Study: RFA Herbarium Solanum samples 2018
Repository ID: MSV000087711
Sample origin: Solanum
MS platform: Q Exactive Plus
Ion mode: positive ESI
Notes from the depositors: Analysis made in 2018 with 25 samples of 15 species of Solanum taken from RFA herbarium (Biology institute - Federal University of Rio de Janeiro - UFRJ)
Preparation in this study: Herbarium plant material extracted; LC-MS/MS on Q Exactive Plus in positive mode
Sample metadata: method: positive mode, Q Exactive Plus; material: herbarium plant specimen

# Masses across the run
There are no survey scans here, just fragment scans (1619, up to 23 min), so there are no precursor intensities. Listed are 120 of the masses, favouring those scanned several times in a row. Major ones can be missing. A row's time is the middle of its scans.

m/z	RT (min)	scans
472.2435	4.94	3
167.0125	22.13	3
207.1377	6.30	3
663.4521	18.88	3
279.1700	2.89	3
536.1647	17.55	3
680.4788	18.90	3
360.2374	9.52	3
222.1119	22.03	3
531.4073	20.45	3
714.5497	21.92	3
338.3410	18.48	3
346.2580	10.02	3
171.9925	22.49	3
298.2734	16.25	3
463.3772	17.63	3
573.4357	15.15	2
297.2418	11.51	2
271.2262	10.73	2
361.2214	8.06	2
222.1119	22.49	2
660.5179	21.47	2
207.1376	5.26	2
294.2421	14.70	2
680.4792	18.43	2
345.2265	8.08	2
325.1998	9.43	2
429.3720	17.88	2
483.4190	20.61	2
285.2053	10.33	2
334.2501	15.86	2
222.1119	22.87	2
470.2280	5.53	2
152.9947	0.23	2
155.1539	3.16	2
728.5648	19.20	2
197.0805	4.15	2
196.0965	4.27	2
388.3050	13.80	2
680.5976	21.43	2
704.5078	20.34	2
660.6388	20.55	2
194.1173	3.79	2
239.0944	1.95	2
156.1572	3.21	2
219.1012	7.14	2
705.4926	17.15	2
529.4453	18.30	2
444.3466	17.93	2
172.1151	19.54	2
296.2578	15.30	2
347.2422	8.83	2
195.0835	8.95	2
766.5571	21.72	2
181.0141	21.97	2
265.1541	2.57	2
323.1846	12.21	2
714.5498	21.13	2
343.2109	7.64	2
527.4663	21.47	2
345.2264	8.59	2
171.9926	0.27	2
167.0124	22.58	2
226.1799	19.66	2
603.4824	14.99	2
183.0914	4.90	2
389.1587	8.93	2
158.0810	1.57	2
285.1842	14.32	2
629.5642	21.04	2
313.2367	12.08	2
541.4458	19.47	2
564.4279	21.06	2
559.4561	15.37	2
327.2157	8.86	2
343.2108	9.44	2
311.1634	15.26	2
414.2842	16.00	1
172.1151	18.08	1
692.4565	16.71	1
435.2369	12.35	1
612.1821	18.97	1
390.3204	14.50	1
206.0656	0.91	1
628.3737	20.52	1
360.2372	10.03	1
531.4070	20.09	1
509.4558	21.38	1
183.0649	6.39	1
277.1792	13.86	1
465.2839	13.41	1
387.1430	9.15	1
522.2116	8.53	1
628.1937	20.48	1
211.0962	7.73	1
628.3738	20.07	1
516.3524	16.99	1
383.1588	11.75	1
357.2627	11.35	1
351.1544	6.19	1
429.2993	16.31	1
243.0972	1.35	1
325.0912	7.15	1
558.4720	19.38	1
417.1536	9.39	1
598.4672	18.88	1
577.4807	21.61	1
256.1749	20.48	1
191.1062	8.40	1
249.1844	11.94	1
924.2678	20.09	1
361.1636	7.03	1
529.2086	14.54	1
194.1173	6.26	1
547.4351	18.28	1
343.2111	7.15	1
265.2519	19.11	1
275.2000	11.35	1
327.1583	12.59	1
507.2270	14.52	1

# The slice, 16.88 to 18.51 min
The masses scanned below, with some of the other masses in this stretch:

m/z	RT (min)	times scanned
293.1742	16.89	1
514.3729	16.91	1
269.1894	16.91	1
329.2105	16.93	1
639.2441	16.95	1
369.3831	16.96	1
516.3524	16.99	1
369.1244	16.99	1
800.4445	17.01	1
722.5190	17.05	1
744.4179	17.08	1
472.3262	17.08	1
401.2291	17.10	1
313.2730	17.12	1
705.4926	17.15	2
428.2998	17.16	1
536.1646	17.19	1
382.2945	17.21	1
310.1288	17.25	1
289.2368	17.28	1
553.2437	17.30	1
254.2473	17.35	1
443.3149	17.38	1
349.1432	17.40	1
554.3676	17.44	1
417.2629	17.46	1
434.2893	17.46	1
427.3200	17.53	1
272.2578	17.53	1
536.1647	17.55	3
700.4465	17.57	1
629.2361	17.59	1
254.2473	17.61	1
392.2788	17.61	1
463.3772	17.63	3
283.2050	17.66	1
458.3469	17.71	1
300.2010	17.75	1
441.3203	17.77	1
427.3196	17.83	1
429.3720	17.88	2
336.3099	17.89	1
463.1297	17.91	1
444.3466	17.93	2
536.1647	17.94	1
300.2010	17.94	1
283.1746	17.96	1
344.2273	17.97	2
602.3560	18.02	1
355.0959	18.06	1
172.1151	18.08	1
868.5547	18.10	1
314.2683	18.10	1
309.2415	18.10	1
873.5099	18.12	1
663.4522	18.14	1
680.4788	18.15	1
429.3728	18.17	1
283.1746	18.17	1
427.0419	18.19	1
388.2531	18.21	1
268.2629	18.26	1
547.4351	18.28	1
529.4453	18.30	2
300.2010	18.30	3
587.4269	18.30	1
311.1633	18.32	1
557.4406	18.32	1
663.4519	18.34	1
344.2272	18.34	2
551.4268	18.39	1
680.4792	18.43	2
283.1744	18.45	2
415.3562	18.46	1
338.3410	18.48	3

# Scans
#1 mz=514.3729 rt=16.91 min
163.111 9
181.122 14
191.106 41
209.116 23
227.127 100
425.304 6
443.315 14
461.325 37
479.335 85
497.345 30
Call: Ion C28H52NO7+, likely [M+NH4]+ of C28H48O7; structure open.
Peak assignments:
- 163.111 C11H15O+
- 181.122 C11H17O2+
- 191.106 C12H15O2+
- 209.116 C12H17O3+
- 227.127 C12H19O4+
- 425.304 C28H41O3+
- 443.315 C28H43O4+
- 461.325 C28H45O5+ loss of 2 H2O + NH3
- 479.335 C28H47O6+ loss of H2O + NH3
- 497.345 C28H49O7+ loss of NH3

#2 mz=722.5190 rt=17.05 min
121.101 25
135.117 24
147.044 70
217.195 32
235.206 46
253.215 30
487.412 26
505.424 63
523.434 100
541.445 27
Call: Ion C41H72NO9+, likely [M+NH4]+ of C41H68O9; structure open.
Peak assignments:
- 121.101 C9H13+
- 135.117 C10H15+
- 147.044 C9H7O2+
- 217.195 C16H25+
- 235.206 C16H27O+
- 253.215 C16H29O2+
- 505.424 C32H57O4+
- 523.434 C32H59O5+ loss of C9H13NO4
- 541.445 C32H61O6+ loss of C9H11NO3

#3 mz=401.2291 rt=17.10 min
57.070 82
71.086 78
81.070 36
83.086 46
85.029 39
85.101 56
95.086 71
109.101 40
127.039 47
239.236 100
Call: Ion formula probably C22H34NaO5+. Another ion of the same compound would help confirm this.
Peak assignments:
- 57.070 C4H9+
- 71.086 C5H11+
- 81.070 C6H9+
- 83.086 C6H11+
- 85.029 C4H5O2+
- 85.101 C6H13+
- 95.086 C7H11+
- 109.101 C8H13+
- 127.039 C6H7O3+
- 239.236 C16H31O+ loss of C6H3NaO4

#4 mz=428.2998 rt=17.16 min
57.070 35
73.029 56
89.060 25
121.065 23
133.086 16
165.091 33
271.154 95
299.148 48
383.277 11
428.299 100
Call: Ion C23H42NO6+, likely [M+NH4]+ of C23H38O6; structure open. Class: Benzene and substituted derivatives.
Peak assignments:
- 57.070 C4H9+
- 73.029 C3H5O2+
- 121.065 C8H9O+
- 165.091 C10H13O2+
- 271.154 C14H23O5+ loss of C9H19NO
- 299.148 C15H23O6+ loss of C8H19N
- 428.299 C23H42NO6+ (precursor)
Possible structures for C23H38O6 [M+NH4]+ (probability):
- CC(C)(C)CC(C)(C)c1ccc(OCCOCCOCCOCCOC=O)cc1 (in silico) 0.19
- none of these 0.81

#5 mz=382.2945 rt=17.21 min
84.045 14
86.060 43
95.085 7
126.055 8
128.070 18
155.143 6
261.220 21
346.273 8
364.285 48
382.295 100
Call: The ion is C22H40NO4+.
Peak assignments:
- 84.045 C4H6NO+
- 86.060 C4H8NO+
- 95.085 C7H11+
- 126.055 C6H8NO2+
- 128.070 C6H10NO2+
- 155.143 C10H19O+
- 261.220 C18H29O+ loss of C4H11NO3
- 346.273 C22H36NO2+ loss of 2 H2O
- 364.285 C22H38NO3+ loss of H2O
- 382.295 C22H40NO4+ (precursor)

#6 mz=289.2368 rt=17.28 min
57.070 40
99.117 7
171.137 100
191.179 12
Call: [M+H]+ of C16H32O4; best candidate, uncertain: 2-(2-butoxyethoxy)ethyl 2-ethylhexanoate, CCCCOCCOCCOC(=O)C(CC)CCCC. Class: Fatty Acyls.
Peak assignments:
- 57.070 C4H9+
- 99.117 C7H15+ loss of C9H18O4
- 171.137 C10H19O2+ loss of C6H14O2
- 191.179 C14H23+
Possible structures for C16H32O4 [M+H]+ (probability):
- 2-(2-butoxyethoxy)ethyl 2-ethylhexanoate, CCCCOCCOCCOC(=O)C(CC)CCCC 0.51
- none of these 0.49

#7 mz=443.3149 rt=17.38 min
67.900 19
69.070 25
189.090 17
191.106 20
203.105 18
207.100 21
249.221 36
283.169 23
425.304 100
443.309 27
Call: The ion is C28H43O4+.
Peak assignments:
- 69.070 C5H9+
- 189.090 C12H13O2+
- 191.106 C12H15O2+
- 203.105 C13H15O2+
- 207.100 C12H15O3+
- 249.221 C17H29O+ loss of C11H14O3
- 283.169 C19H23O2+ loss of C9H20O2
- 425.304 C28H41O3+ loss of H2O

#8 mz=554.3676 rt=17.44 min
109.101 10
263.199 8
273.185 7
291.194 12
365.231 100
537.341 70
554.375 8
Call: Ion formula probably C30H52NO8+.
Peak assignments:
- 109.101 C8H13+
- 273.185 C18H25O2+
- 291.194 C18H27O3+
- 365.231 C21H33O5+ loss of C9H19NO3
- 537.341 C30H49O8+ loss of NH3

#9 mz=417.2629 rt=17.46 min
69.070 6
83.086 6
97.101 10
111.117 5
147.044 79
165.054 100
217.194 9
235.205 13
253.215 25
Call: Ion formula probably C25H37O5+.
Peak assignments:
- 69.070 C5H9+
- 83.086 C6H11+
- 97.101 C7H13+
- 111.117 C8H15+
- 147.044 C9H7O2+
- 165.054 C9H9O3+
- 217.194 C16H25+
- 235.205 C16H27O+ loss of C9H10O4
- 253.215 C16H29O2+ loss of C9H8O3

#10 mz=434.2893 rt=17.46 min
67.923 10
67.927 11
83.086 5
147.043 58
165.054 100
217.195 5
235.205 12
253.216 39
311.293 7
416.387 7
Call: The ion is C25H40NO5+. Class: Cinnamic acids and derivatives.
Peak assignments:
- 83.086 C6H11+
- 147.043 C9H7O2+
- 165.054 C9H9O3+
- 217.195 C16H25+
- 235.205 C16H27O+ loss of C9H13NO4
- 253.216 C16H29O2+ loss of C9H11NO3

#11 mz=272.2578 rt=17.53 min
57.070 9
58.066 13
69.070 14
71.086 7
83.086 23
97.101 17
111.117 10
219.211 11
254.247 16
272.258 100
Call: Ion C16H34NO2+, likely [M+H]+ of C16H33NO2; structure open.
Peak assignments:
- 57.070 C4H9+
- 58.066 C3H8N+
- 69.070 C5H9+
- 71.086 C5H11+
- 83.086 C6H11+ loss of C10H23NO2
- 97.101 C7H13+ loss of C9H21NO2
- 111.117 C8H15+ loss of C8H19NO2
- 219.211 C16H27+ loss of 2 H2O + NH3
- 254.247 C16H32NO+ loss of H2O
- 272.258 C16H34NO2+ (precursor)

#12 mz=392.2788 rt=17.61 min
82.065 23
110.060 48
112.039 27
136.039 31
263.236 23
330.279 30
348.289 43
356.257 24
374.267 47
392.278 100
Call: The ion is C23H38NO4+.
Peak assignments:
- 82.065 C5H8N+
- 110.060 C6H8NO+
- 112.039 C5H6NO2+
- 136.039 C7H6NO2+
- 263.236 C18H31O+ loss of C5H7NO3
- 330.279 C22H36NO+ loss of CH2O3
- 348.289 C22H38NO2+ loss of CO2
- 356.257 C23H34NO2+ loss of 2 H2O
- 374.267 C23H36NO3+ loss of H2O
- 392.278 C23H38NO4+ (precursor)

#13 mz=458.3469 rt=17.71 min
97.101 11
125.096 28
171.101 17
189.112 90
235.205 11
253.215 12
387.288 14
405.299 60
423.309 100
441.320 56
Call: Ion C25H48NO6+, likely [M+NH4]+ of C25H44O6; structure open.
Peak assignments:
- 97.101 C7H13+
- 125.096 C8H13O+
- 171.101 C9H15O3+
- 189.112 C9H17O4+
- 235.205 C16H27O+
- 253.215 C16H29O2+
- 387.288 C25H39O3+
- 405.299 C25H41O4+ loss of 2 H2O + NH3
- 423.309 C25H43O5+ loss of H2O + NH3
- 441.320 C25H45O6+ loss of NH3

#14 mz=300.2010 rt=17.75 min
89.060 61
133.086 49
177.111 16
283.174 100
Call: C12H26O7, seen as [M+NH4]+; assigned to Hexaethylene glycol, OCCOCCOCCOCCOCCOCCO. Class: Organooxygen compounds.
Peak assignments:
- 89.060 C4H9O2+ (piece *CCOCCO)
- 133.086 C6H13O3+ (piece *CCOCCOCCO)
- 283.174 C12H27O7+ loss of NH3
Possible structures for C12H26O7 [M+NH4]+ (probability):
- Hexaethylene glycol, OCCOCCOCCOCCOCCOCCO 0.94
- none of these 0.06

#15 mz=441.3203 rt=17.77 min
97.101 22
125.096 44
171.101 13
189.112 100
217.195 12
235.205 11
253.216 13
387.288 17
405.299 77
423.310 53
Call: Comes out with scan 13, and the two masses fit one molecule, C25H44O6, as [M+NH4]+ there and [M+H]+ here. The ion is then C25H45O6+.
Peak assignments:
- 97.101 C7H13+
- 125.096 C8H13O+
- 171.101 C9H15O3+
- 189.112 C9H17O4+
- 217.195 C16H25+
- 235.205 C16H27O+
- 253.216 C16H29O2+ loss of C9H16O4
- 387.288 C25H39O3+ loss of 3 H2O
- 405.299 C25H41O4+ loss of 2 H2O
- 423.310 C25H43O5+ loss of H2O

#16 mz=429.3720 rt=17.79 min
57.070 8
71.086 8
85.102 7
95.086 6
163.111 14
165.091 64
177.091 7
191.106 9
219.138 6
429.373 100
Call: The ion is C29H49O2+. Class: Prenol lipids.
Peak assignments:
- 57.070 C4H9+
- 71.086 C5H11+
- 85.102 C6H13+
- 95.086 C7H11+
- 163.111 C11H15O+
- 165.091 C10H13O2+
- 177.091 C11H13O2+
- 191.106 C12H15O2+
- 219.138 C14H19O2+
- 429.373 C29H49O2+ (precursor)
Possible structures (probability):
- Cc1c(C)c2c(c(C)c1O)C=CC(C)(CCCC(C)CCCC(C)CCCC(C)C)O2 as [M+H]+ 0.12
- Tocopherylquinone, CC1=C(C)C(=O)C(CCC(C)(O)CCCC(C)CCCC(C)CCCC(C)C)=C(C)C1=O as [M+H-H2O]+ 0.09
- Cc1c(C)c2c(c(C)c1O)CCC(C)(CCCC(C)CCCC(C)CCCC(C)(C)O)O2 as [M+H-H2O]+ 0.04
- 13-hydroxy-alpha-tocopherol, Cc1c(C)c2c(c(C)c1O)CCC(C)(CCCC(C)CCCC(C)CCCC(C)CO)O2 as [M+H-H2O]+ 0.03
- none of these 0.72

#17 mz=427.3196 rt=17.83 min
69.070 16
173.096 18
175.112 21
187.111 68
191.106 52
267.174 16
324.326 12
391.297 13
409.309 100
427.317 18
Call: The ion is C28H43O3+.
Peak assignments:
- 69.070 C5H9+
- 173.096 C12H13O+
- 175.112 C12H15O+
- 187.111 C13H15O+
- 191.106 C12H15O2+
- 267.174 C19H23O+ loss of C9H20O2
- 409.309 C28H41O2+ loss of H2O
- 427.317 C28H43O3+ (precursor)

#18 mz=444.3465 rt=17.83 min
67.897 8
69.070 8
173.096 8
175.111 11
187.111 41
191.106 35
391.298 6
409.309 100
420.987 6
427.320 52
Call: The ion is C28H46NO3+.
Peak assignments:
- 69.070 C5H9+
- 173.096 C12H13O+
- 175.111 C12H15O+
- 187.111 C13H15O+
- 191.106 C12H15O2+
- 391.298 C28H39O+ loss of 2 H2O + NH3
- 409.309 C28H41O2+ loss of H2O + NH3
- 427.320 C28H43O3+ loss of NH3

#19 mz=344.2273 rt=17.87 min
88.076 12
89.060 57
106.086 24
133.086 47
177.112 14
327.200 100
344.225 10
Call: The ion is C14H34NO8+. Class: Organooxygen compounds.
Peak assignments:
- 89.060 C4H9O2+
- 133.086 C6H13O3+
- 177.112 C8H17O4+
- 327.200 C14H31O8+ loss of NH3
- 344.225 C14H34NO8+ (precursor)

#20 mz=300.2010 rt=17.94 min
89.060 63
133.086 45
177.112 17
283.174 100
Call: C12H26O7, seen as [M+NH4]+; assigned to Hexaethylene glycol, OCCOCCOCCOCCOCCOCCO. Class: Organooxygen compounds.
Peak assignments:
- 89.060 C4H9O2+ (piece *CCOCCO)
- 133.086 C6H13O3+ (piece *CCOCCOCCO)
- 283.174 C12H27O7+ loss of NH3
Possible structures for C12H26O7 [M+NH4]+ (probability):
- Hexaethylene glycol, OCCOCCOCCOCCOCCOCCO 0.94
- none of these 0.06

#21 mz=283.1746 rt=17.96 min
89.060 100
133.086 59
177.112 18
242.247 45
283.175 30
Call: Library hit: Hexaethylene glycol; C12H26O7; [M+H]+; OCCOCCOCCOCCOCCOCCO. Compound class: Organic oxygen compounds > Organooxygen compounds.
Peak assignments:
- 89.060 C4H9O2+ (piece *CCOCCO)
- 133.086 C6H13O3+ (piece *CCOCCOCCO)
- 177.112 C8H17O4+ (piece *CCOCCOCCOCCO)
- 283.175 C12H27O7+ (precursor)

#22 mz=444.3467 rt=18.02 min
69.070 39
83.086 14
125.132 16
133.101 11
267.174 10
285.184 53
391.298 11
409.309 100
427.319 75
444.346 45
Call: The ion is C28H46NO3+.
Peak assignments:
- 69.070 C5H9+
- 83.086 C6H11+
- 125.132 C9H17+
- 133.101 C10H13+
- 285.184 C19H25O2+ loss of C9H21NO
- 391.298 C28H39O+ loss of 2 H2O + NH3
- 409.309 C28H41O2+ loss of H2O + NH3
- 427.319 C28H43O3+ loss of NH3
- 444.346 C28H46NO3+ (precursor)

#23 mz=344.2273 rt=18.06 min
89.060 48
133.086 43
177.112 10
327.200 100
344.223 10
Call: C14H30O8, seen as [M+NH4]+; assigned to heptaethylene glycol, OCCOCCOCCOCCOCCOCCOCCO. Class: Organooxygen compounds.
Peak assignments:
- 89.060 C4H9O2+ (piece *CCOCCO)
- 133.086 C6H13O3+ (piece *CCOCCOCCO)
- 177.112 C8H17O4+ (piece *CCOCCOCCOCCO)
- 327.200 C14H31O8+ loss of NH3
Possible structures for C14H30O8 [M+NH4]+ (probability):
- heptaethylene glycol, OCCOCCOCCOCCOCCOCCOCCO 0.94
- none of these 0.06

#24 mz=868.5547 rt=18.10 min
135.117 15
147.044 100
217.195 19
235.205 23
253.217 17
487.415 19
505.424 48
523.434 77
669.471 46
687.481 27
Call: Ion C50H78NO11+, likely [M+NH4]+ of C50H74O11; structure open.
Peak assignments:
- 135.117 C10H15+
- 147.044 C9H7O2+
- 217.195 C16H25+
- 235.205 C16H27O+
- 253.217 C16H29O2+
- 487.415 C32H55O3+
- 505.424 C32H57O4+
- 523.434 C32H59O5+
- 669.471 C41H65O7+ loss of C9H13NO4
- 687.481 C41H67O8+ loss of C9H11NO3

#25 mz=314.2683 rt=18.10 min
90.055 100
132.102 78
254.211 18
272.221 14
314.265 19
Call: Ion C18H36NO3+, likely [M+H]+ of C18H35NO3; structure open. Class: Carboxylic acids and derivatives.
Peak assignments:
- 90.055 C3H8NO2+
- 132.102 C6H14NO2+ loss of C12H22O
- 254.211 C15H28NO2+ loss of C3H8O
- 272.221 C15H30NO3+ loss of C3H6
- 314.265 C18H36NO3+ (precursor)

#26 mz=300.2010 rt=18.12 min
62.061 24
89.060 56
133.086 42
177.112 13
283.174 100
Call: The ion is C12H30NO7+. Class: Organooxygen compounds.
Peak assignments:
- 89.060 C4H9O2+
- 133.086 C6H13O3+
- 283.174 C12H27O7+ loss of NH3

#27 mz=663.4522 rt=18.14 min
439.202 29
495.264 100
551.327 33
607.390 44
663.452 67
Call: [M+H]+ of Tris(2,4-di-tert-butylphenyl)phosphate (C42H63O4P); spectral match. CC(C)(C)c1ccc(OP(=O)(Oc2ccc(C(C)(C)C)cc2C(C)(C)C)Oc2ccc(C(C)(C)C)cc2C(C)(C)C)c(C(C)(C)C)c1. Class: Organic phosphoric acids and derivatives.
Peak assignments:
- 439.202 C26H32O4P+
- 495.264 C30H40O4P+ loss of C12H24
- 551.327 C34H48O4P+ loss of C8H16
- 607.390 C38H56O4P+ loss of C4H8
- 663.452 C42H64O4P+ (precursor)

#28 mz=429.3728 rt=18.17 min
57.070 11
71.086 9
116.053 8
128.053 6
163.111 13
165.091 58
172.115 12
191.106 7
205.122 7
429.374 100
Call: The ion is C29H49O2+. Class: Prenol lipids.
Peak assignments:
- 57.070 C4H9+
- 71.086 C5H11+
- 163.111 C11H15O+
- 165.091 C10H13O2+
- 191.106 C12H15O2+
- 205.122 C13H17O2+
- 429.374 C29H49O2+ (precursor)
Possible structures (probability):
- Cc1c(C)c2c(c(C)c1O)C=CC(C)(CCCC(C)CCCC(C)CCCC(C)C)O2 as [M+H]+ 0.12
- Tocopherylquinone, CC1=C(C)C(=O)C(CCC(C)(O)CCCC(C)CCCC(C)CCCC(C)C)=C(C)C1=O as [M+H-H2O]+ 0.09
- Cc1c(C)c2c(c(C)c1O)CCC(C)(CCCC(C)CCCC(C)CCCC(C)(C)O)O2 as [M+H-H2O]+ 0.04
- 13-hydroxy-alpha-tocopherol, Cc1c(C)c2c(c(C)c1O)CCC(C)(CCCC(C)CCCC(C)CCCC(C)CO)O2 as [M+H-H2O]+ 0.03
- none of these 0.72

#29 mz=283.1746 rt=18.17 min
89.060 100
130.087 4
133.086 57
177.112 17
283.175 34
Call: C12H26O7, seen as [M+H]+. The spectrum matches Hexaethylene glycol, C(O)COCCOCCOCCOCCOCCO (MSI level 2). Class: Organooxygen compounds.
Peak assignments:
- 89.060 C4H9O2+ (piece *CCOCCO)
- 133.086 C6H13O3+ (piece *CCOCCOCCO)
- 177.112 C8H17O4+ (piece *CCOCCOCCOCCO)
- 283.175 C12H27O7+ (precursor)

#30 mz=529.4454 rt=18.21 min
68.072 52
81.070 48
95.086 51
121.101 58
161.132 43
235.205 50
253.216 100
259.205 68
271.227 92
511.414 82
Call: By mass alone: 161.132 C12H17+, 121.101 C9H13+, 95.086 C7H11+, 81.070 C6H9+.

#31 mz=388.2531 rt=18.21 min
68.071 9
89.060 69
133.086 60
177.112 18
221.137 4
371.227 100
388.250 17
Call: C16H34O9, seen as [M+NH4]+; assigned to Octaethylene glycol, OCCOCCOCCOCCOCCOCCOCCOCCO. Class: Organooxygen compounds.
Peak assignments:
- 89.060 C4H9O2+ (piece *CCOCCO)
- 133.086 C6H13O3+ (piece *CCOCCOCCO)
- 177.112 C8H17O4+ (piece *CCOCCOCCOCCO)
- 371.227 C16H35O9+ loss of NH3
- 388.250 C16H38NO9+ (precursor)
Possible structures for C16H34O9 [M+NH4]+ (probability):
- Octaethylene glycol, OCCOCCOCCOCCOCCOCCOCCOCCO 0.92
- none of these 0.08

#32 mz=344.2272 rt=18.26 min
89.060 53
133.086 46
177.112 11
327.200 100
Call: C14H30O8, seen as [M+NH4]+; assigned to heptaethylene glycol, OCCOCCOCCOCCOCCOCCOCCO. Class: Organooxygen compounds.
Peak assignments:
- 89.060 C4H9O2+ (piece *CCOCCO)
- 133.086 C6H13O3+ (piece *CCOCCOCCO)
- 177.112 C8H17O4+ (piece *CCOCCOCCOCCO)
- 327.200 C14H31O8+ loss of NH3
Possible structures for C14H30O8 [M+NH4]+ (probability):
- heptaethylene glycol, OCCOCCOCCOCCOCCOCCOCCO 0.94
- none of these 0.06

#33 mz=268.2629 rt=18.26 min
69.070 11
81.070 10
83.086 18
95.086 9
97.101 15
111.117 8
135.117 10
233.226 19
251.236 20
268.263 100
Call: Level 3: related to FA 18:1 amide, with -CH2 (-14.0157 Da). (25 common, 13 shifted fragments) Likely C17H33NO, observed as [M+H]+. Reads as one CH2 fewer (demethylated form or lower homolog).
Peak assignments:
- 69.070 C5H9+ loss of C12H25NO
- 81.070 C6H9+ loss of C11H25NO
- 83.086 C6H11+ loss of C11H23NO
- 95.086 C7H11+ loss of C10H23NO
- 97.101 C7H13+ loss of C10H21NO
- 111.117 C8H15+ loss of C9H19NO
- 135.117 C10H15+
- 233.226 C17H29+ loss of H2O + NH3
- 251.236 C17H31O+ loss of NH3
- 268.263 C17H34NO+ (precursor)

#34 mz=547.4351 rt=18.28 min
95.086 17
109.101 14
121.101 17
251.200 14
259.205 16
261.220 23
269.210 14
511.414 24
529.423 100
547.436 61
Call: The ion is C34H59O5+.
Peak assignments:
- 95.086 C7H11+
- 109.101 C8H13+
- 121.101 C9H13+
- 251.200 C16H27O2+
- 259.205 C18H27O+
- 261.220 C18H29O+
- 511.414 C34H55O3+ loss of 2 H2O
- 529.423 C34H57O4+ loss of H2O
- 547.436 C34H59O5+ (precursor)

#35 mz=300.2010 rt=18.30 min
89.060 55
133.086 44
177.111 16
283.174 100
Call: C12H26O7, seen as [M+NH4]+; assigned to Hexaethylene glycol, OCCOCCOCCOCCOCCOCCO. Class: Organooxygen compounds.
Peak assignments:
- 89.060 C4H9O2+ (piece *CCOCCO)
- 133.086 C6H13O3+ (piece *CCOCCOCCO)
- 283.174 C12H27O7+ loss of NH3
Possible structures for C12H26O7 [M+NH4]+ (probability):
- Hexaethylene glycol, OCCOCCOCCOCCOCCOCCO 0.94
- none of these 0.06

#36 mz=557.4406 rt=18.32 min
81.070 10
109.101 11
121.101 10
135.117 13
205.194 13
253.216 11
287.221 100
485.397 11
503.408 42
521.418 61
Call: Ion C32H61O7+, likely [M+H]+ of C32H60O7; structure open.
Peak assignments:
- 81.070 C6H9+
- 109.101 C8H13+
- 121.101 C9H13+
- 135.117 C10H15+
- 205.194 C15H25+
- 253.216 C16H29O2+
- 287.221 C16H31O4+
- 485.397 C32H53O3+
- 503.408 C32H55O4+ loss of 3 H2O
- 521.418 C32H57O5+ loss of 2 H2O

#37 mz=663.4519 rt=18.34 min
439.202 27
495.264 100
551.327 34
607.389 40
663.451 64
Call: Putatively Tris(2,4-di-tert-butylphenyl)phosphate (C42H63O4P, [M+H]+): C(C)(C)(C)c1ccc(OP(=O)(Oc2ccc(C(C)(C)C)cc2C(C)(C)C)Oc2ccc(C(C)(C)C)cc2C(C)(C)C)c(C(C)(C)C)c1 A positional isomer or stereoisomer could give the same spectrum. (Organic acids and derivatives / Organic phosphoric acids and derivatives).
Peak assignments:
- 439.202 C26H32O4P+
- 495.264 C30H40O4P+ loss of C12H24
- 551.327 C34H48O4P+ loss of C8H16
- 607.389 C38H56O4P+ loss of C4H8
- 663.451 C42H64O4P+ (precursor)

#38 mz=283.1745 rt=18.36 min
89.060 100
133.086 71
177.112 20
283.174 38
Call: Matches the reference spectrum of Hexaethylene glycol. Formula C12H26O7, ion [M+H]+, structure OCCOCCOCCOCCOCCOCCO. Compound class: Organic oxygen compounds > Organooxygen compounds.
Peak assignments:
- 89.060 C4H9O2+ (piece *CCOCCO)
- 133.086 C6H13O3+ (piece *CCOCCOCCO)
- 177.112 C8H17O4+ (piece *CCOCCOCCOCCO)
- 283.174 C12H27O7+ (precursor)

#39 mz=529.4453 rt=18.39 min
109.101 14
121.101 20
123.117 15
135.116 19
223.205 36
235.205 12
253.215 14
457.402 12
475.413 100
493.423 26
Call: Formula C31H60O6 ([M+H]+), rings plus double bonds: 2. No structure assigned.
Peak assignments:
- 109.101 C8H13+
- 121.101 C9H13+
- 123.117 C9H15+
- 135.116 C10H15+
- 223.205 C15H27O+
- 235.205 C16H27O+
- 253.215 C16H29O2+
- 457.402 C31H53O2+
- 475.413 C31H55O3+ loss of 3 H2O
- 493.423 C31H57O4+ loss of 2 H2O

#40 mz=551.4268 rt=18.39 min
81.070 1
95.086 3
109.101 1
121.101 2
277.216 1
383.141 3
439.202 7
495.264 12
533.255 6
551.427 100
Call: By mass alone: 121.101 C9H13+, 109.101 C8H13+, 95.086 C7H11+, 81.070 C6H9+.

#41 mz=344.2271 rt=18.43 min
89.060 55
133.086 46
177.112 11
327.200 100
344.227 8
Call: C14H30O8, seen as [M+NH4]+; assigned to heptaethylene glycol, OCCOCCOCCOCCOCCOCCOCCO. Class: Organooxygen compounds.
Peak assignments:
- 89.060 C4H9O2+ (piece *CCOCCO)
- 133.086 C6H13O3+ (piece *CCOCCOCCO)
- 177.112 C8H17O4+ (piece *CCOCCOCCOCCO)
- 327.200 C14H31O8+ loss of NH3
- 344.227 C14H34NO8+ (precursor)
Possible structures for C14H30O8 [M+NH4]+ (probability):
- heptaethylene glycol, OCCOCCOCCOCCOCCOCCOCCO 0.94
- none of these 0.06

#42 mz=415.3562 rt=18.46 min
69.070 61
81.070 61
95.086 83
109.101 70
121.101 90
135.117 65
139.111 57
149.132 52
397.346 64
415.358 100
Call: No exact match. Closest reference: Panaxadiol, CC1(C)CCCC(C)(C2CCC3(C)C2C(O)CC2C4(C)CCC(O)C(C)(C)C4CCC23C)O1 ([M+H-H2O]+ 443.3884), shifted by -28.0313 (-C2H4). (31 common, 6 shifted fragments) That gives C28H47O2+. The formula is firmer than the structure.
Peak assignments:
- 69.070 C5H9+
- 81.070 C6H9+
- 95.086 C7H11+
- 109.101 C8H13+
- 121.101 C9H13+
- 135.117 C10H15+
- 139.111 C9H15O+
- 149.132 C11H17+
- 397.346 C28H45O+ loss of H2O
- 415.358 C28H47O2+ (precursor)

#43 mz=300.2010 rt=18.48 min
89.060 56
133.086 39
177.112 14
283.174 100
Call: C12H26O7, seen as [M+NH4]+; assigned to Hexaethylene glycol, OCCOCCOCCOCCOCCOCCO. Class: Organooxygen compounds.
Peak assignments:
- 89.060 C4H9O2+ (piece *CCOCCO)
- 133.086 C6H13O3+ (piece *CCOCCOCCO)
- 283.174 C12H27O7+ loss of NH3
Possible structures for C12H26O7 [M+NH4]+ (probability):
- Hexaethylene glycol, OCCOCCOCCOCCOCCOCCO 0.94
- none of these 0.06

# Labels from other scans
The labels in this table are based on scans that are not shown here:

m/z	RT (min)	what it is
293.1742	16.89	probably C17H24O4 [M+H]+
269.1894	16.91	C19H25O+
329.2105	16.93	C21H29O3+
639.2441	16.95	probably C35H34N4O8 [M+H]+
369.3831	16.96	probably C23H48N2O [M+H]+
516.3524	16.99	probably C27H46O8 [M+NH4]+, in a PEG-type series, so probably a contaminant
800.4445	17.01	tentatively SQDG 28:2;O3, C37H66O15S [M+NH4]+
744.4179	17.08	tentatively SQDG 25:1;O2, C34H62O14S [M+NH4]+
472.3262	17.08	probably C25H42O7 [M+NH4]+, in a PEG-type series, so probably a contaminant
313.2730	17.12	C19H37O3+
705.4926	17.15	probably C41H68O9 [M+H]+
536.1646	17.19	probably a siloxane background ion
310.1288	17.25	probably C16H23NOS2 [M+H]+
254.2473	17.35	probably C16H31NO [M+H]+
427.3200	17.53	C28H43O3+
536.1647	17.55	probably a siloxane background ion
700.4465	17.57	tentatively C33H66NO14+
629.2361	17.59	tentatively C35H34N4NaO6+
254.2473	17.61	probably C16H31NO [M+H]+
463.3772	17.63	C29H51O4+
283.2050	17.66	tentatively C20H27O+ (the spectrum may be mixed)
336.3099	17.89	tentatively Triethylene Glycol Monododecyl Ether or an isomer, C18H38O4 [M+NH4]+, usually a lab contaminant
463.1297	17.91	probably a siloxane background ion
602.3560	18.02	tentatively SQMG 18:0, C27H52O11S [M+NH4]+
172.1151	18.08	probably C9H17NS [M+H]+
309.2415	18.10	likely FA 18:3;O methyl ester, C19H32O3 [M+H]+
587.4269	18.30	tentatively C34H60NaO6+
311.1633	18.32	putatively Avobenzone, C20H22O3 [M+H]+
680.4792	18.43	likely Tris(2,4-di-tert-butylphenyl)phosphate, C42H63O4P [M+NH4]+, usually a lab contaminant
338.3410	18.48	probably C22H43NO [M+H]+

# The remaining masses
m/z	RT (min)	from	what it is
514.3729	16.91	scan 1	probably C28H48O7 [M+NH4]+
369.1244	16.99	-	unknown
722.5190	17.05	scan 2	probably C41H68O9 [M+NH4]+
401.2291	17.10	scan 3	tentatively C22H34NaO5+
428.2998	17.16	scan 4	probably C23H38O6 [M+NH4]+, in a PEG-type series, so probably a contaminant
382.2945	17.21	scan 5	C22H40NO4+
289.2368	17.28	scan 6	tentatively 2-(2-butoxyethoxy)ethyl 2-ethylhexanoate, C16H32O4 [M+H]+, usually a lab contaminant
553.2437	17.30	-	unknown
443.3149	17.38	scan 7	C28H43O4+
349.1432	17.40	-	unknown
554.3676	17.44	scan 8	tentatively C30H52NO8+
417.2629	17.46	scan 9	tentatively C25H37O5+
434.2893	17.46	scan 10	C25H40NO5+
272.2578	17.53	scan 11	probably C16H33NO2 [M+H]+
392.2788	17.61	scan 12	C23H38NO4+
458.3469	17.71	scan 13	probably C25H44O6 [M+NH4]+
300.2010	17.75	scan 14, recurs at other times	Hexaethylene glycol, C12H26O7 [M+NH4]+, usually a lab contaminant (perhaps background, or a peak's tail)
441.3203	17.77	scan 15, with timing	probably [M+H]+ of the molecule that gives 458.3469 (C25H44O6)
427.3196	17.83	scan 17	C28H43O3+
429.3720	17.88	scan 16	C29H49O2+
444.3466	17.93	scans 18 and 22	C28H46NO3+
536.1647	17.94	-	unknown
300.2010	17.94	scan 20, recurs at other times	Hexaethylene glycol, C12H26O7 [M+NH4]+, usually a lab contaminant (perhaps background, or a peak's tail)
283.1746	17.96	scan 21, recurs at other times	putatively Hexaethylene glycol, C12H26O7 [M+H]+, usually a lab contaminant (perhaps background, or a peak's tail)
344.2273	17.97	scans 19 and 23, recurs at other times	heptaethylene glycol, C14H30O8 [M+NH4]+, usually a lab contaminant (perhaps background, or a peak's tail)
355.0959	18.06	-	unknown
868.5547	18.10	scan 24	probably C50H74O11 [M+NH4]+
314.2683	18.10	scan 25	probably C18H35NO3 [M+H]+
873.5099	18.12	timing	probably [M+Na]+ of the molecule that gives 868.5547 (C50H74O11)
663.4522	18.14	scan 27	putatively Tris(2,4-di-tert-butylphenyl)phosphate, C42H63O4P [M+H]+, usually a lab contaminant
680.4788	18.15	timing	probably [M+NH4]+ of the molecule that gives 663.4522 (putatively Tris(2,4-di-tert-butylphenyl)phosphate), usually a lab contaminant
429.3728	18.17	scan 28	C29H49O2+
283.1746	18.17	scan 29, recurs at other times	putatively Hexaethylene glycol, C12H26O7 [M+H]+, usually a lab contaminant (perhaps background, or a peak's tail)
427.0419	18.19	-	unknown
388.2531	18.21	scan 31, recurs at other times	Octaethylene glycol, C16H34O9 [M+NH4]+, usually a lab contaminant (perhaps background, or a peak's tail)
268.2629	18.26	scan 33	probably C17H33NO [M+H]+
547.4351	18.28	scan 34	C34H59O5+
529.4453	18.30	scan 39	probably C31H60O6 [M+H]+
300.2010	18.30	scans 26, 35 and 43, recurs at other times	Hexaethylene glycol, C12H26O7 [M+NH4]+, usually a lab contaminant (perhaps background, or a peak's tail)
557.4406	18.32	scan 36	probably C32H60O7 [M+H]+
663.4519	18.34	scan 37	putatively Tris(2,4-di-tert-butylphenyl)phosphate, C42H63O4P [M+H]+, usually a lab contaminant
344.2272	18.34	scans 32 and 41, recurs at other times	heptaethylene glycol, C14H30O8 [M+NH4]+, usually a lab contaminant (perhaps background, or a peak's tail)
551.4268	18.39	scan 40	unknown
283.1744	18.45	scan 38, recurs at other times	putatively Hexaethylene glycol, C12H26O7 [M+H]+, usually a lab contaminant (perhaps background, or a peak's tail)
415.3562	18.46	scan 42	C28H47O2+

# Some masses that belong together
- At 17.71 min, 2 masses probably come from one molecule, C25H44O6: 458.3469 [M+NH4]+ and 441.3203 [M+H]+.
- At 18.10 min, 2 masses probably come from one molecule, C50H74O11: 868.5547 [M+NH4]+ and 873.5099 [M+Na]+.
- At 18.14 min, 2 masses probably come from one molecule, putatively Tris(2,4-di-tert-butylphenyl)phosphate (C42H63O4P), usually a lab contaminant: 663.4522 [M+H]+ and 680.4788 [M+NH4]+.